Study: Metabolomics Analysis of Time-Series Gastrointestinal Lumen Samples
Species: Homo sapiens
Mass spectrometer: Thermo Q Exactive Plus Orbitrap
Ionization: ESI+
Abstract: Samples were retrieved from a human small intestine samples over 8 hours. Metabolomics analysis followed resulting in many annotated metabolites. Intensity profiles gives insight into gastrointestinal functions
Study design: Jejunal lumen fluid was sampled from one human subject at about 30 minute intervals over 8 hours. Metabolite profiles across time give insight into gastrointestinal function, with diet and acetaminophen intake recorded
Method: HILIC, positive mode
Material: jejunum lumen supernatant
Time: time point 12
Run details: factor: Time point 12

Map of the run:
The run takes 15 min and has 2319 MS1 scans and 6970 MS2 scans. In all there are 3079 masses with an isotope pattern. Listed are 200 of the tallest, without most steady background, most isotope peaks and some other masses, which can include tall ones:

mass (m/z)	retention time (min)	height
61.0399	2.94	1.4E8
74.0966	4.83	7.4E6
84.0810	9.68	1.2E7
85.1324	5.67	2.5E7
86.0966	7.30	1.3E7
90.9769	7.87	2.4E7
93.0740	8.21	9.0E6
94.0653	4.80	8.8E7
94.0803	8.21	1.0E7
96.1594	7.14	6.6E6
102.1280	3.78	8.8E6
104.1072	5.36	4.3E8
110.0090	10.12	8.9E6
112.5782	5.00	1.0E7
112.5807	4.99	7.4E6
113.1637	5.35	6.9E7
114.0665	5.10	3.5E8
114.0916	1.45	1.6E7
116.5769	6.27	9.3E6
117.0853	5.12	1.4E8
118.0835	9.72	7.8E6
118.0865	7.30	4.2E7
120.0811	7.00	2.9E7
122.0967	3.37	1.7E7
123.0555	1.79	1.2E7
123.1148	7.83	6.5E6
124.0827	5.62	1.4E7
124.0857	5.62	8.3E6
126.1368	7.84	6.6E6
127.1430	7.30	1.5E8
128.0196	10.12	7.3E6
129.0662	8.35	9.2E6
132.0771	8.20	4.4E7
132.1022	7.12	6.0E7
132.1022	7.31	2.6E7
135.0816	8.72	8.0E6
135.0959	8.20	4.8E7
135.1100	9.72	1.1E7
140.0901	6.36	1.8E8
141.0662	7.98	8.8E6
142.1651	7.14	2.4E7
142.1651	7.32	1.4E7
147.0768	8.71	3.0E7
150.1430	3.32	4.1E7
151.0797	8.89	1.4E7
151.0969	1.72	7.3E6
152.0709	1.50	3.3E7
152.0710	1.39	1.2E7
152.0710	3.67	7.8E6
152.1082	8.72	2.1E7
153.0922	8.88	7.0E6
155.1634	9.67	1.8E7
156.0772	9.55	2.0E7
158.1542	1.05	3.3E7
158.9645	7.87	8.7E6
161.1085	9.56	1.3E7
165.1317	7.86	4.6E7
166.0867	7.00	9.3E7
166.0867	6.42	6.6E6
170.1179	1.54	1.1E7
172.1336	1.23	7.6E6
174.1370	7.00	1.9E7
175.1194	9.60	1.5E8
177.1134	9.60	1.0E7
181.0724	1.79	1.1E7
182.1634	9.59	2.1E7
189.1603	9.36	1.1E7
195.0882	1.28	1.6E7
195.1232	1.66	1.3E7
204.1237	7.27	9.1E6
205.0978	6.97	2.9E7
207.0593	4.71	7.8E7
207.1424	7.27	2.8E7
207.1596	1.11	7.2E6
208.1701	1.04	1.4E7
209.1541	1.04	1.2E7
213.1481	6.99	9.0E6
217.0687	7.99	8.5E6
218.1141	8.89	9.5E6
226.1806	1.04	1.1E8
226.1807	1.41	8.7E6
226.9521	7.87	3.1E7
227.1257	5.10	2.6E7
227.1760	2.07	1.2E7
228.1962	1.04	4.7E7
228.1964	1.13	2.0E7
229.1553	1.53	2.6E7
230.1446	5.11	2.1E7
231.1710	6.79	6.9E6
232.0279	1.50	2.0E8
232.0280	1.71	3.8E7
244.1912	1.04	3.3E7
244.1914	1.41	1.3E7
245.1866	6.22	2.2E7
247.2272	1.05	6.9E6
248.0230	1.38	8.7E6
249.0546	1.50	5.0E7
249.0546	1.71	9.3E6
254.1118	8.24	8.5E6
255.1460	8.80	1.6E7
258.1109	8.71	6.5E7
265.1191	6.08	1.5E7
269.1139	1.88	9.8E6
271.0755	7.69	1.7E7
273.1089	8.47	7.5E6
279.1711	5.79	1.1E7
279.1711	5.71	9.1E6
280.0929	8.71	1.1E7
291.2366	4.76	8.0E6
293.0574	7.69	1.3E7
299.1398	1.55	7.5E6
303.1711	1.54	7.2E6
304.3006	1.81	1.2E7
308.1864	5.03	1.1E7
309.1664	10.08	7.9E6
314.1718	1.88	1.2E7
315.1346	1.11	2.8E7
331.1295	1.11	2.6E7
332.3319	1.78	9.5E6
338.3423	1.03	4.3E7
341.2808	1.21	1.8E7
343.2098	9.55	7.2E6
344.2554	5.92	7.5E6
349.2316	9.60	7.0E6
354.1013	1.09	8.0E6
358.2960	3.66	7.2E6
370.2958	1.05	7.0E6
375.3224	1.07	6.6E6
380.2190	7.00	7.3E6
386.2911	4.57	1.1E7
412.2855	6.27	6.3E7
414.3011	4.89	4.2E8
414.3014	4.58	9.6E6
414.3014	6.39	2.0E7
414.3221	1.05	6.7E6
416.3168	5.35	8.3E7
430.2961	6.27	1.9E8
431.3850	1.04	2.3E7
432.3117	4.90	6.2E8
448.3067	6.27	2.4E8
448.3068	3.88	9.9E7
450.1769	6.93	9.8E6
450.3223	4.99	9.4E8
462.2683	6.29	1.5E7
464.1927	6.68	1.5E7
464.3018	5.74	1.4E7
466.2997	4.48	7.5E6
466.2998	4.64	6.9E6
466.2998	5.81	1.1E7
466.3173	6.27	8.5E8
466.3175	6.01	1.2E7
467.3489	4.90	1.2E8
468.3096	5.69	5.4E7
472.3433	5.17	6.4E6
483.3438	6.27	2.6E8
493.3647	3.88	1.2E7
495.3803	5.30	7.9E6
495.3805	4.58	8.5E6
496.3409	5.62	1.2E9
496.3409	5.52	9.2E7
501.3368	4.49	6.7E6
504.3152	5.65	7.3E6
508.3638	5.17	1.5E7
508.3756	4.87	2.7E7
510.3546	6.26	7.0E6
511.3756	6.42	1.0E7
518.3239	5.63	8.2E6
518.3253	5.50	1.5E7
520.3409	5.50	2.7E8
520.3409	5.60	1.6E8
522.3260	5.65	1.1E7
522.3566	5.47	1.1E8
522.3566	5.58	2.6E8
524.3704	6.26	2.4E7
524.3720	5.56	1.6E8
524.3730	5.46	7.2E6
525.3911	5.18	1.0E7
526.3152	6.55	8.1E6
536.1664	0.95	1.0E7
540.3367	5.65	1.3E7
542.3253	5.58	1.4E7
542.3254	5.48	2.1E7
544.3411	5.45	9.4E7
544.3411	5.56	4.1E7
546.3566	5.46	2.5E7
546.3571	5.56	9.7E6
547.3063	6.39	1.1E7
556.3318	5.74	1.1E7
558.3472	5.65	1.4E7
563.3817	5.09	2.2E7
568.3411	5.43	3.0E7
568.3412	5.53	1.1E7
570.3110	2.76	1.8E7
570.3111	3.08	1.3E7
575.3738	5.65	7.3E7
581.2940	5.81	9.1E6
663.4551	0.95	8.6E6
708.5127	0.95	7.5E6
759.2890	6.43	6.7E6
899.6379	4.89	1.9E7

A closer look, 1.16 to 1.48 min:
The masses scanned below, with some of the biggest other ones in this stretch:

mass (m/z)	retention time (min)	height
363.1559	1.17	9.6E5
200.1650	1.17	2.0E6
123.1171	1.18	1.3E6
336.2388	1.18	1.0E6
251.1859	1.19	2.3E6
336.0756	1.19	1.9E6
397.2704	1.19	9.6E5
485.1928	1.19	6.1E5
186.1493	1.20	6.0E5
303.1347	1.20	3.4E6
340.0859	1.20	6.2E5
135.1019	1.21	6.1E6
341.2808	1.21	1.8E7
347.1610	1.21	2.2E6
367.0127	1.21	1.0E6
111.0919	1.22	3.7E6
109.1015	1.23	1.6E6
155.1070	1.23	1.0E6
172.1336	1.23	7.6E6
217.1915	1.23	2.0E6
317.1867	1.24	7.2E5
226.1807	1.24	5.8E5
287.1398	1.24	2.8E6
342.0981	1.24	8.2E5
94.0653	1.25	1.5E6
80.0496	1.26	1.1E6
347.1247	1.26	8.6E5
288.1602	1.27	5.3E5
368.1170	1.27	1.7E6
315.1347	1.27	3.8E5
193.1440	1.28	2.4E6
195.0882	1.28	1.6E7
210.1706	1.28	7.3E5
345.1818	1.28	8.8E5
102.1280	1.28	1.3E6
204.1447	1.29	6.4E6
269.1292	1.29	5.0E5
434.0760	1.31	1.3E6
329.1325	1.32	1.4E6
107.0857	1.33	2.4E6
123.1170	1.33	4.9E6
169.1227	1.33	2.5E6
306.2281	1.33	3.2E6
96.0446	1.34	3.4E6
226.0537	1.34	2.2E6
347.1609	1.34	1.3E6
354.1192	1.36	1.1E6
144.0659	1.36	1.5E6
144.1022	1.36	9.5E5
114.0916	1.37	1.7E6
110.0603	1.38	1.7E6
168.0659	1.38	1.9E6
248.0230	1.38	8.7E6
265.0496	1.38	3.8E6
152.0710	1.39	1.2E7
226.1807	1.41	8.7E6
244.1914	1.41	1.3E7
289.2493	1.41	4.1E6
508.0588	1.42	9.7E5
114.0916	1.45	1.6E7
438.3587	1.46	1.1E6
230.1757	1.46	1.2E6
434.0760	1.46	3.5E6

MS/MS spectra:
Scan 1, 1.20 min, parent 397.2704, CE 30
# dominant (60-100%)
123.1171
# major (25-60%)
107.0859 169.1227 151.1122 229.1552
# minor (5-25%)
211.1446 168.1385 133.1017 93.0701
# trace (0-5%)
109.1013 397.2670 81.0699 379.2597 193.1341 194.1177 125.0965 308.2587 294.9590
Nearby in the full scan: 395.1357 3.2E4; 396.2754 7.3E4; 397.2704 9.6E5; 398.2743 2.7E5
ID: Formula C21H36N2O5 ([M+H]+), rings plus double bonds: 5. No structure assigned.

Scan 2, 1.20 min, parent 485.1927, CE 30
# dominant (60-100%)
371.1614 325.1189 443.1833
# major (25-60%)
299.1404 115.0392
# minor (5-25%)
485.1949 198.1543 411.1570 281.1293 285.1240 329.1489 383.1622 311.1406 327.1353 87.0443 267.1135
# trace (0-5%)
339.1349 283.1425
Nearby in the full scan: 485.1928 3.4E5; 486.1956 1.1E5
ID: Formula candidates: C25H29N2O8+ 0.63. Assuming C25H29N2O8+: fragments: 443.1833 C23H27N2O7+, 371.1614 C20H23N2O5+, 325.1189 C18H17N2O4+. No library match.

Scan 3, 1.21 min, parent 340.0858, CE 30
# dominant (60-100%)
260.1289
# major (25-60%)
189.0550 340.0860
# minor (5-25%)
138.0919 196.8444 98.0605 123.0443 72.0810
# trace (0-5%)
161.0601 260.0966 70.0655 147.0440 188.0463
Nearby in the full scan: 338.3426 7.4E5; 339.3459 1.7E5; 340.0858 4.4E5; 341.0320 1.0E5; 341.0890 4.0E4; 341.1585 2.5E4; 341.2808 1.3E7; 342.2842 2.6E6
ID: Mass differences fit SO3 to 260.1289. Formula candidates: C15H18NO6S+ 0.73. If right, neutral C15H17NO6S, [M+H]+. Assuming C15H18NO6S+: fragment formulas: 260.1289 C15H18NO3+, 189.0550 C11H9O3+. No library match.

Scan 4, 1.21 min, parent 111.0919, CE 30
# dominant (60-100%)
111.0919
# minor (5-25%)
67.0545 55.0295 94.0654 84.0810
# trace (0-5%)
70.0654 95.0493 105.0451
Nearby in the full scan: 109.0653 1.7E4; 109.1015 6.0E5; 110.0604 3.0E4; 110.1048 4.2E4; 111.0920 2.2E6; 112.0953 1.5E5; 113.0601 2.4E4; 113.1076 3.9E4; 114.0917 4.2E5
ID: Assigned ions: 94.0654 C6H8N+, 84.0810 C5H10N+, 67.0545 C5H7+, 55.0295 C2H3N2+. The ion is C6H11N2+.

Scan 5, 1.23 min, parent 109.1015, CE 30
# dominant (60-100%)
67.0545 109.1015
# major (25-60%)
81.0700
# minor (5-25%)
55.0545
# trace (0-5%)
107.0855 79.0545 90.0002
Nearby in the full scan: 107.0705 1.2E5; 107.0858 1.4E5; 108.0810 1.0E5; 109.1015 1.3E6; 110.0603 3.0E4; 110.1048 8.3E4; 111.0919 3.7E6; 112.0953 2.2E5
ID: Assigned ions: 81.0700 C6H9+, 67.0545 C5H7+, 55.0545 C4H7+. The ion is C8H13+.

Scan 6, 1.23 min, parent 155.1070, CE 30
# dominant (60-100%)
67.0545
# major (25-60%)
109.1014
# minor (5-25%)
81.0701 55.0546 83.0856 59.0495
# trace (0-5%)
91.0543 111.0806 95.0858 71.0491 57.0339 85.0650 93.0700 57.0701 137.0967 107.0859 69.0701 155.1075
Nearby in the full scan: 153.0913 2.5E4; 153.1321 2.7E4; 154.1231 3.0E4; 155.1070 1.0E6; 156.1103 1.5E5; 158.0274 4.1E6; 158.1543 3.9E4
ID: Fragments: 109.1014 C8H13+, 81.0701 C6H9+, 67.0545 C5H7+. The ion is C9H15O2+.

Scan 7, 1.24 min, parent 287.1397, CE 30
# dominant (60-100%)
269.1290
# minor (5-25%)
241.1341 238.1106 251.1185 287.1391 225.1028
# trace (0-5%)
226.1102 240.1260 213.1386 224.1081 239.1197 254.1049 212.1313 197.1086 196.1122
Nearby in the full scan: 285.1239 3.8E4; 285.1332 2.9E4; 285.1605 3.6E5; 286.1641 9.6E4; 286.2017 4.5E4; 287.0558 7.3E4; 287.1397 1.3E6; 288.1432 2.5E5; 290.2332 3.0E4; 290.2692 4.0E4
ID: Fragment formulas: 269.1290 C16H17N2O2+, 251.1185 C16H15N2O+, 241.1341 C15H17N2O+, 225.1028 C14H13N2O+. Likely formula C16H18N2O3 ([M+H]+, ion C16H19N2O3+).

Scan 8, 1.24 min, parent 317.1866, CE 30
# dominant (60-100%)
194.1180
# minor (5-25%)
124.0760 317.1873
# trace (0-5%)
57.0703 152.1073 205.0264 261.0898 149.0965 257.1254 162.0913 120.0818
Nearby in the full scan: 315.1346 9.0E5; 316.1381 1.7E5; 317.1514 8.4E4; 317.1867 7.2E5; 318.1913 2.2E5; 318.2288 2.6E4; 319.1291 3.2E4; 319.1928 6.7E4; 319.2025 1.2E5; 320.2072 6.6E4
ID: Assigned product ions: 194.1180 C11H16NO2+, 152.1073 C9H14NO+, 124.0760 C7H10NO+, 57.0703 C4H9+. Formula C18H24N2O3 ([M+H]+), rings plus double bonds: 8. No structure assigned.

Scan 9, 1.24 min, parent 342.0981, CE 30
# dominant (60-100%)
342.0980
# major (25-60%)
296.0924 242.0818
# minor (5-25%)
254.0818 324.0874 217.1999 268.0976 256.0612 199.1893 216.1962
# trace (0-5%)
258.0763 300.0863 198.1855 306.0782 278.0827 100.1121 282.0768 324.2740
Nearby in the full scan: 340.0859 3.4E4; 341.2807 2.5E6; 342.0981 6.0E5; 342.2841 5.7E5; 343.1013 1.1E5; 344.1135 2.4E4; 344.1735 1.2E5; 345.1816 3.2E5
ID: Assigned product ions: 324.0874 C18H14NO5+, 296.0924 C17H14NO4+, 268.0976 C16H14NO3+, 256.0612 C14H10NO4+, 254.0818 C15H12NO3+, 242.0818 C14H12NO3+. Likely formula C18H15NO6 ([M+H]+, ion C18H16NO6+).

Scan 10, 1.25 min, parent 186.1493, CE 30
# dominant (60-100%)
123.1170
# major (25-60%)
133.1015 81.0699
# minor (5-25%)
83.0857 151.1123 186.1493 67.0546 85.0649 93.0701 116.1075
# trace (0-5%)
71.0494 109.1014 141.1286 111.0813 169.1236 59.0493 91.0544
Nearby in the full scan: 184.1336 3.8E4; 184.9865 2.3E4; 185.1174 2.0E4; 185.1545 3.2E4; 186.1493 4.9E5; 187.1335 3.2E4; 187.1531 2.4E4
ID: Peaks explained: 133.1015 C10H13+, 123.1170 C9H15+. The ion is C10H20NO2+.

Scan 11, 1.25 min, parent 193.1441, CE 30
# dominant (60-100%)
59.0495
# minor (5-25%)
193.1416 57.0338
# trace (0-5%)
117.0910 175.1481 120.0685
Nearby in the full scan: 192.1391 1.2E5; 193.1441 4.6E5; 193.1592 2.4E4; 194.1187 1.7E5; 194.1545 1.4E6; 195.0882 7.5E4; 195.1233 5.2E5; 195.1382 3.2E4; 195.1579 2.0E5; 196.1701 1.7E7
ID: Assigned product ions: 59.0495 C3H7O+, 57.0338 C3H5O+. Likely formula C9H20O4 ([M+H]+, ion C9H21O4+).
Candidates for C9H20O4 [M+H]+, with the chance of each:
2-[2-(2-hydroxypropoxy)propoxy]propan-1-ol, CC(O)COC(C)COC(C)CO 21%
3-[3-(3-hydroxypropoxy)propoxy]propan-1-ol, OCCCOCCCOCCCO 13%
1-[2-(2-hydroxypropoxy)propoxy]propan-2-ol, CC(O)COCC(C)OCC(C)O 5%
something else 61%

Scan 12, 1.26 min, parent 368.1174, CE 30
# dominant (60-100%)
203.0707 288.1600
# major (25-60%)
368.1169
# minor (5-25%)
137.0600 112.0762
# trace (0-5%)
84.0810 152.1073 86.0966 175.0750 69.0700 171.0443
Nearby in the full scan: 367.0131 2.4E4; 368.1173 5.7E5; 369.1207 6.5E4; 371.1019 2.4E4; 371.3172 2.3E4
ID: Assigned ions: 288.1600 C17H22NO3+, 203.0707 C12H11O3+. Likely formula C17H21NO6S ([M+H]+, ion C17H22NO6S+).
Candidates for C17H21NO6S [M+H]+, with the chance of each:
COc1cc(C=CC=CC(=O)N2CCCCC2)ccc1OS(=O)(=O)O (in silico) 21%
something else 79%

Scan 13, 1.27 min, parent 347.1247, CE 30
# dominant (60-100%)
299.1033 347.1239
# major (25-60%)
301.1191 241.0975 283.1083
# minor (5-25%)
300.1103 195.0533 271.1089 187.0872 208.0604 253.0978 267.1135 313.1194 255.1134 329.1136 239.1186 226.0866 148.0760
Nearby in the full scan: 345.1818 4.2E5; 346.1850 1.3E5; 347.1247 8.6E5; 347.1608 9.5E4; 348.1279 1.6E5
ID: Fragments: 301.1191 C16H17N2O4+, 299.1033 C16H15N2O4+, 283.1083 C16H15N2O3+, 241.0975 C14H13N2O2+. The ion is C17H19N2O6+.

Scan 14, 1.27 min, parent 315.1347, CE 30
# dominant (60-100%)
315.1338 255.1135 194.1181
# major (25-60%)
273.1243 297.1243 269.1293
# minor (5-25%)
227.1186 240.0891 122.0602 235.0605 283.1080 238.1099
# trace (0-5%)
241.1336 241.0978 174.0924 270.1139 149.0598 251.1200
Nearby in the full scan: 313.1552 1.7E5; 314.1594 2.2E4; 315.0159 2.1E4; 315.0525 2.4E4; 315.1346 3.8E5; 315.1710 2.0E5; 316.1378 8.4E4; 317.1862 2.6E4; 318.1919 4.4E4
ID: Fragment formulas: 255.1135 C15H15N2O2+, 194.1181 C11H16NO2+. The ion is C17H19N2O4+.

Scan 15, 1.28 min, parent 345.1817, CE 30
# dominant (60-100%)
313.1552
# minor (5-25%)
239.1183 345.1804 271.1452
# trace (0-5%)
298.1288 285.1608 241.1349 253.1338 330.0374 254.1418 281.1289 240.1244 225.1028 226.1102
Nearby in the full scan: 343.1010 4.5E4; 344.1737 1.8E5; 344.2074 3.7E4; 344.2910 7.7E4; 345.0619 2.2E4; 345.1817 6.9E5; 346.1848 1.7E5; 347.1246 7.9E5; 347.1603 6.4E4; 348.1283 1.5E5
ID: Fragments: 313.1552 C18H21N2O3+, 271.1452 C16H19N2O2+, 239.1183 C15H15N2O+. Likely formula C19H24N2O4 ([M+H]+, ion C19H25N2O4+).

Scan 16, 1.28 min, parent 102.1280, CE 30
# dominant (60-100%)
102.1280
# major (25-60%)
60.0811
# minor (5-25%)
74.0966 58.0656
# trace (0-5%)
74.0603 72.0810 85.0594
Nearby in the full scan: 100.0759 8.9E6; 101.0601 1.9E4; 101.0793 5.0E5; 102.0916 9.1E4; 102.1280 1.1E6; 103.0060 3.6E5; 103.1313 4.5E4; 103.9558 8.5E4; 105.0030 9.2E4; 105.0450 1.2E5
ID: Peaks explained: 74.0966 C4H12N+, 60.0811 C3H10N+, 58.0656 C3H8N+. The ion is C6H16N+. Class: Organonitrogen compounds.

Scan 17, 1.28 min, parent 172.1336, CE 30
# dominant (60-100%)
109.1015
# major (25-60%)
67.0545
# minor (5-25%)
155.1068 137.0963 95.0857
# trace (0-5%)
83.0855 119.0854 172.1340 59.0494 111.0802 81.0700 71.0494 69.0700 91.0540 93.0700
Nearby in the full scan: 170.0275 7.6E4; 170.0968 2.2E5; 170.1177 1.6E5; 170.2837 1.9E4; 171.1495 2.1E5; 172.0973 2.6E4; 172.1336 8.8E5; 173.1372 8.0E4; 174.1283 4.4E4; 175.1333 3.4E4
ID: Assigned product ions: 109.1015 C8H13+, 67.0545 C5H7+. The ion is C9H18NO2+.

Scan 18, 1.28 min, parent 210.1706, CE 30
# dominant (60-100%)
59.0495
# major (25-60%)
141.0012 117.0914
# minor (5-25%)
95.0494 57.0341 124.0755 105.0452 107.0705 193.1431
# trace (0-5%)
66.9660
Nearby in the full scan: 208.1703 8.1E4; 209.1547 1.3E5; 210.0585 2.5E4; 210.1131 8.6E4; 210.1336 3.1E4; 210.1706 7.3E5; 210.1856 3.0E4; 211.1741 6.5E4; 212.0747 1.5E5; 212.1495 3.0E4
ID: Elutes with scan 11, and together they fit one molecule, C9H20O4, as [M+H]+ there and [M+NH4]+ here. The ion is then C9H24NO4+.

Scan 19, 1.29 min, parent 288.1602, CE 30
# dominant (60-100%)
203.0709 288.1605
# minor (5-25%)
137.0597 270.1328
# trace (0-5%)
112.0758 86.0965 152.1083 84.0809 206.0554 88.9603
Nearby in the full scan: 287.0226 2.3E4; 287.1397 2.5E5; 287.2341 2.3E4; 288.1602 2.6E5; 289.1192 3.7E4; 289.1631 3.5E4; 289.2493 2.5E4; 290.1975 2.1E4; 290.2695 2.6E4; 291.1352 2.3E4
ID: Elutes with scan 12, which has this ion among its fragments, so it may be a piece formed before the scan. From this scan alone: Peaks explained: 203.0709 C12H11O3+, 137.0597 C8H9O2+. The ion is C17H22NO3+. Class: Phenols.

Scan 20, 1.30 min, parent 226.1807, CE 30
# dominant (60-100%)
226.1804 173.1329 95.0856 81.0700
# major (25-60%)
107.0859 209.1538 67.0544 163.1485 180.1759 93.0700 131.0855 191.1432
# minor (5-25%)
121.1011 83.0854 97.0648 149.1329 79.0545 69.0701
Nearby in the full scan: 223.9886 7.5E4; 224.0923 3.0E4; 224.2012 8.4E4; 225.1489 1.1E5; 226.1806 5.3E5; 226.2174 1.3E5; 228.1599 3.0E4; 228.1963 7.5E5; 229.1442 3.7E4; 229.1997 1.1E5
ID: The ion is C13H24NO2+.

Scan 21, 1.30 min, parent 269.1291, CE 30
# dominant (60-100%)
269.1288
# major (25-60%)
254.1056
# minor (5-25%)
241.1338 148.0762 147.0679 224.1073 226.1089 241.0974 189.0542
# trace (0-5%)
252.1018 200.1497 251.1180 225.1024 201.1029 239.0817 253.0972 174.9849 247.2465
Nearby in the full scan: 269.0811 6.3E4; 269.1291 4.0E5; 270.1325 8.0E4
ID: Peaks explained: 241.1338 C15H17N2O+, 241.0974 C14H13N2O2+, 224.1073 C15H14NO+, 148.0762 C9H10NO+. The ion is C16H17N2O2+.

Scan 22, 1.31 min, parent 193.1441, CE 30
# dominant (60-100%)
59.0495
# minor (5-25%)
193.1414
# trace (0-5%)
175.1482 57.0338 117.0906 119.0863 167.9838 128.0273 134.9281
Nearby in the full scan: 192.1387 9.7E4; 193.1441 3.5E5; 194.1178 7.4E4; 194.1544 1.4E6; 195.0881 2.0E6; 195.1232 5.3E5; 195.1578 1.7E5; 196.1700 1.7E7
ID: Peaks explained: 117.0906 C6H13O2+, 59.0495 C3H7O+, 57.0338 C3H5O+. Likely formula C9H20O4 ([M+H]+, ion C9H21O4+). Class: Organooxygen compounds.
Candidates for C9H20O4 [M+H]+, with the chance of each:
2-[2-(2-hydroxypropoxy)propoxy]propan-1-ol, CC(O)COC(C)COC(C)CO 34%
3-[3-(3-hydroxypropoxy)propoxy]propan-1-ol, OCCCOCCCOCCCO 28%
1-[2-(2-hydroxypropoxy)propoxy]propan-2-ol, CC(O)COCC(C)OCC(C)O 5%
something else 33%

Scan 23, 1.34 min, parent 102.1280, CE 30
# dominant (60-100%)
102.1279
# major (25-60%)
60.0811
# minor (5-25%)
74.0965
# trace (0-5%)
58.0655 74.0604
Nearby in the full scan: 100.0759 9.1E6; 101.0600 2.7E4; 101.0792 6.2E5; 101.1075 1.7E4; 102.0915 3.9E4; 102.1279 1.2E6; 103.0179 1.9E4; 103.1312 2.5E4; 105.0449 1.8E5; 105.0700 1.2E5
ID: Fragments: 74.0965 C4H12N+, 60.0811 C3H10N+, 58.0655 C3H8N+. The ion is C6H16N+.

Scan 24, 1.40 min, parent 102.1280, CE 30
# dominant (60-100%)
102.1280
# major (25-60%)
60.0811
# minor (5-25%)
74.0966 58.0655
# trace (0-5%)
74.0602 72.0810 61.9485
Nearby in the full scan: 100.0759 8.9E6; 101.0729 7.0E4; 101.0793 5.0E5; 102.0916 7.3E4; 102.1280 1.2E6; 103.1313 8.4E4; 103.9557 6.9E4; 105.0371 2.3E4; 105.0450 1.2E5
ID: Fragment formulas: 74.0966 C4H12N+, 60.0811 C3H10N+, 58.0655 C3H8N+. The ion is C6H16N+. Class: Organonitrogen compounds.

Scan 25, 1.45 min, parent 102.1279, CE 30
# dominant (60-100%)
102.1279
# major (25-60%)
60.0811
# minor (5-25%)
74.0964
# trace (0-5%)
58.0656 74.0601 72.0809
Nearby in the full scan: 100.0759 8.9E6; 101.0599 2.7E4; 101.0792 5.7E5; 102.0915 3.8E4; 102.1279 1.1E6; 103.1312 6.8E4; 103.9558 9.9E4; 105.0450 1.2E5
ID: Assigned ions: 74.0964 C4H12N+, 60.0811 C3H10N+. The ion is C6H16N+.

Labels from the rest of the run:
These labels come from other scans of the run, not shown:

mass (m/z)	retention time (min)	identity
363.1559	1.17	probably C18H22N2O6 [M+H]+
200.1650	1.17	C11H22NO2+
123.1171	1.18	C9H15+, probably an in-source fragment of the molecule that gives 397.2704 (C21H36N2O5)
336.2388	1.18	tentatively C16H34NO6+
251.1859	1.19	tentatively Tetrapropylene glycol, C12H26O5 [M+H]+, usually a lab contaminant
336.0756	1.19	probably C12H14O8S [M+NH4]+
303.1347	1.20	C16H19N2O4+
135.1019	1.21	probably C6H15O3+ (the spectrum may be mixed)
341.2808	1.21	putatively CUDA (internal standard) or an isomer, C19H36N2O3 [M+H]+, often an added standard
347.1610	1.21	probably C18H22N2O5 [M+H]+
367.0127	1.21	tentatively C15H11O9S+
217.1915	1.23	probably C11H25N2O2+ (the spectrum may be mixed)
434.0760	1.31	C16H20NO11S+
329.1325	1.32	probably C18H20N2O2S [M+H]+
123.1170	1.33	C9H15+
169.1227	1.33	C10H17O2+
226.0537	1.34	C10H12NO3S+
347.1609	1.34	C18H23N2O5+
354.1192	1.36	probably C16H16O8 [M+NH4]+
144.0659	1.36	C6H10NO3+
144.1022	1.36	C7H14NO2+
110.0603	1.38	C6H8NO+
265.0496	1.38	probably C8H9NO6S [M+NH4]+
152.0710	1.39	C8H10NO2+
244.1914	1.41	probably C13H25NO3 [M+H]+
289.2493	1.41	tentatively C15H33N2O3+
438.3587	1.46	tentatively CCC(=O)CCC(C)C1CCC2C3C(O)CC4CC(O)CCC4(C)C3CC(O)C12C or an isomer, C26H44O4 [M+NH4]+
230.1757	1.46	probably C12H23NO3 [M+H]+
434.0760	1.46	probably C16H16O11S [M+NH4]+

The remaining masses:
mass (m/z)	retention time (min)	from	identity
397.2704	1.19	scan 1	probably C21H36N2O5 [M+H]+
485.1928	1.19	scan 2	not assigned
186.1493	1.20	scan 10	C10H20NO2+
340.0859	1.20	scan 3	not assigned
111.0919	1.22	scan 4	C6H11N2+
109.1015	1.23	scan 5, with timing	C8H13+, probably an in-source fragment of the molecule that gives 172.1336 (C9H18NO2+)
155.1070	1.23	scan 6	C9H15O2+
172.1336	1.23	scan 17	C9H18NO2+
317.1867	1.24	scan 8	probably C18H24N2O3 [M+H]+
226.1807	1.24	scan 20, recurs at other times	C13H24NO2+ (perhaps background, or a peak's tail)
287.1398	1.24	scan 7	probably C16H18N2O3 [M+H]+
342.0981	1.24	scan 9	probably C18H15NO6 [M+H]+
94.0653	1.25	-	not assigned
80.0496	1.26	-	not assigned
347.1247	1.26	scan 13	C17H19N2O6+
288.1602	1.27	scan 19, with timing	C17H22NO3+, probably an in-source fragment of the molecule that gives 368.1170 (C17H21NO6S)
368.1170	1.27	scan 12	probably C17H21NO6S [M+H]+
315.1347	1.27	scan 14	C17H19N2O4+
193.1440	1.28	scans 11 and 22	probably C9H20O4 [M+H]+
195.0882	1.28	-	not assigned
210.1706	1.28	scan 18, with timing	probably [M+NH4]+ of the molecule that gives 193.1440 (C9H20O4)
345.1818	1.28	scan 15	probably C19H24N2O4 [M+H]+
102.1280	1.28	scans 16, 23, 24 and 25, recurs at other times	C6H16N+ (perhaps background, or a peak's tail)
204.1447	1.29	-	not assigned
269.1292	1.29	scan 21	C16H17N2O2+
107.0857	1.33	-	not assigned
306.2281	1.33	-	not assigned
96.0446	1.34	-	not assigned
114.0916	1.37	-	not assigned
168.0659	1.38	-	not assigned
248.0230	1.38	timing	probably [M+H]+ of the molecule that gives 265.0496 (C8H9NO6S)
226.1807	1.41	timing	probably [M+H-H2O]+ of the molecule that gives 244.1914 (C13H25NO3)
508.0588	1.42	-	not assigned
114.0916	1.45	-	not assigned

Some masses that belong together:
- At 1.19 min, 2 masses probably come from one molecule, C21H36N2O5: 397.2704 [M+H]+ and 123.1171 fragment.
- At 1.27 min, 2 masses probably come from one molecule, C17H21NO6S: 368.1170 [M+H]+ and 288.1602 fragment.
- At 1.28 min, 2 masses probably come from one molecule, C9H20O4: 193.1440 [M+H]+ and 210.1706 [M+NH4]+.
- At 1.38 min, 2 masses probably come from one molecule, C8H9NO6S: 265.0496 [M+NH4]+ and 248.0230 [M+H]+.
- At 1.41 min, 2 masses probably come from one molecule, C13H25NO3: 244.1914 [M+H]+ and 226.1807 [M+H-H2O]+.